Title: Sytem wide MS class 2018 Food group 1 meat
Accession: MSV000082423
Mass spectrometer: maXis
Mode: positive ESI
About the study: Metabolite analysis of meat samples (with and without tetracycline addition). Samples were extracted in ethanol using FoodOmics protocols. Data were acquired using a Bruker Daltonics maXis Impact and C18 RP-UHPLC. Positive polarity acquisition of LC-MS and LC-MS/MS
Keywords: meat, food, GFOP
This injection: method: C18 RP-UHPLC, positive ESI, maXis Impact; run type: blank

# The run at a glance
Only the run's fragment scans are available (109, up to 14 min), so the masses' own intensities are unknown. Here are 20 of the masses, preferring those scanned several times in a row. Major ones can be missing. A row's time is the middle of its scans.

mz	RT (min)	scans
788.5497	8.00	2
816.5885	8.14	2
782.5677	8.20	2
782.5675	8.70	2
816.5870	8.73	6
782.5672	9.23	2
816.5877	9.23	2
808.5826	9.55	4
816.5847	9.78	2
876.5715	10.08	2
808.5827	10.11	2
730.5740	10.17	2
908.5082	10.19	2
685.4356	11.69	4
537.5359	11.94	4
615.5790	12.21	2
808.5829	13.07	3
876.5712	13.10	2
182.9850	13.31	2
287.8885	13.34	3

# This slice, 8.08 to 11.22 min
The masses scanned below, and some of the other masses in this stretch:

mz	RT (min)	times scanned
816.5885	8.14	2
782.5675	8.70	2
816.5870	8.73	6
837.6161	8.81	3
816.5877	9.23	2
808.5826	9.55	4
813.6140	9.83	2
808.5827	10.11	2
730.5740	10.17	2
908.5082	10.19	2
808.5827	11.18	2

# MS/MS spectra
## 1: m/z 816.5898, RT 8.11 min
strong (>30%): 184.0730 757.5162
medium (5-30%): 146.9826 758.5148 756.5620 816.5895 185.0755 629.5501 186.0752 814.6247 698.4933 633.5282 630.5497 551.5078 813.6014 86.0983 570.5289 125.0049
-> Best ion formula, uncertain: C46H84NNaO7P+. (p = 0.85).
Peak assignments: 816.5895 C46H84NNaO7P+ (precursor); 757.5162 C43H75NaO7P+

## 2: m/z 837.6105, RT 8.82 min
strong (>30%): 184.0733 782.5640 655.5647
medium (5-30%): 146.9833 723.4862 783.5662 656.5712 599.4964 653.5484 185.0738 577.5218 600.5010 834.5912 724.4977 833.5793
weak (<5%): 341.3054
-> Best ion formula, uncertain: C47H86N2O8P+. This ion alone may not settle the call. (p = 0.78).
Peak assignments: 723.4862 C40H70NO8P+•; 656.5712 C39H79NO4P+; 600.5010 C38H66NO4+; 341.3054 C21H41O3+

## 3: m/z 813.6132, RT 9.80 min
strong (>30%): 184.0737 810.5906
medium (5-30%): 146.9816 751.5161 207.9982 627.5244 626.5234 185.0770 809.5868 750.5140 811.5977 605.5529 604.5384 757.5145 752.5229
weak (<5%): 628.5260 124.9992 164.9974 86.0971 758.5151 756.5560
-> Best ion formula, uncertain: C45H86N2O8P+. This ion alone may not settle the call. (p = 0.65).
Peak assignments: 627.5244 C36H72N2O4P+

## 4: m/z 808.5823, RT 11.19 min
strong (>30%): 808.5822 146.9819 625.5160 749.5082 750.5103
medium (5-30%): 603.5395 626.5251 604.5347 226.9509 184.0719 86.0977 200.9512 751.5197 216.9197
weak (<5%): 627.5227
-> Ion C44H84NNaO8P+, likely [M+Na]+ of C44H84NO8P; structure open. (p = 0.70). Class: Glycerophospholipids.
Peak assignments: 808.5822 C44H84NNaO8P+ (precursor); 749.5082 C41H75NaO8P+; 603.5395 C42H69NO+•

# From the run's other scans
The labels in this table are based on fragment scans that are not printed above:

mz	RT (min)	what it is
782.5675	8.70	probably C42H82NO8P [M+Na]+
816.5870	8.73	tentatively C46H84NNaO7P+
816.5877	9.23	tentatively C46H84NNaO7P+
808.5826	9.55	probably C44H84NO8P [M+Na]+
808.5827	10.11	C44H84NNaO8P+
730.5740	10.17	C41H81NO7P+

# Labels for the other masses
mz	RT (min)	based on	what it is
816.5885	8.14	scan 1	tentatively C46H84NNaO7P+
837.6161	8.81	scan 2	tentatively C47H86N2O8P+
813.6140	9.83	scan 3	tentatively C45H86N2O8P+
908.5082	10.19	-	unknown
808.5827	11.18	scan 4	probably C44H84NO8P [M+Na]+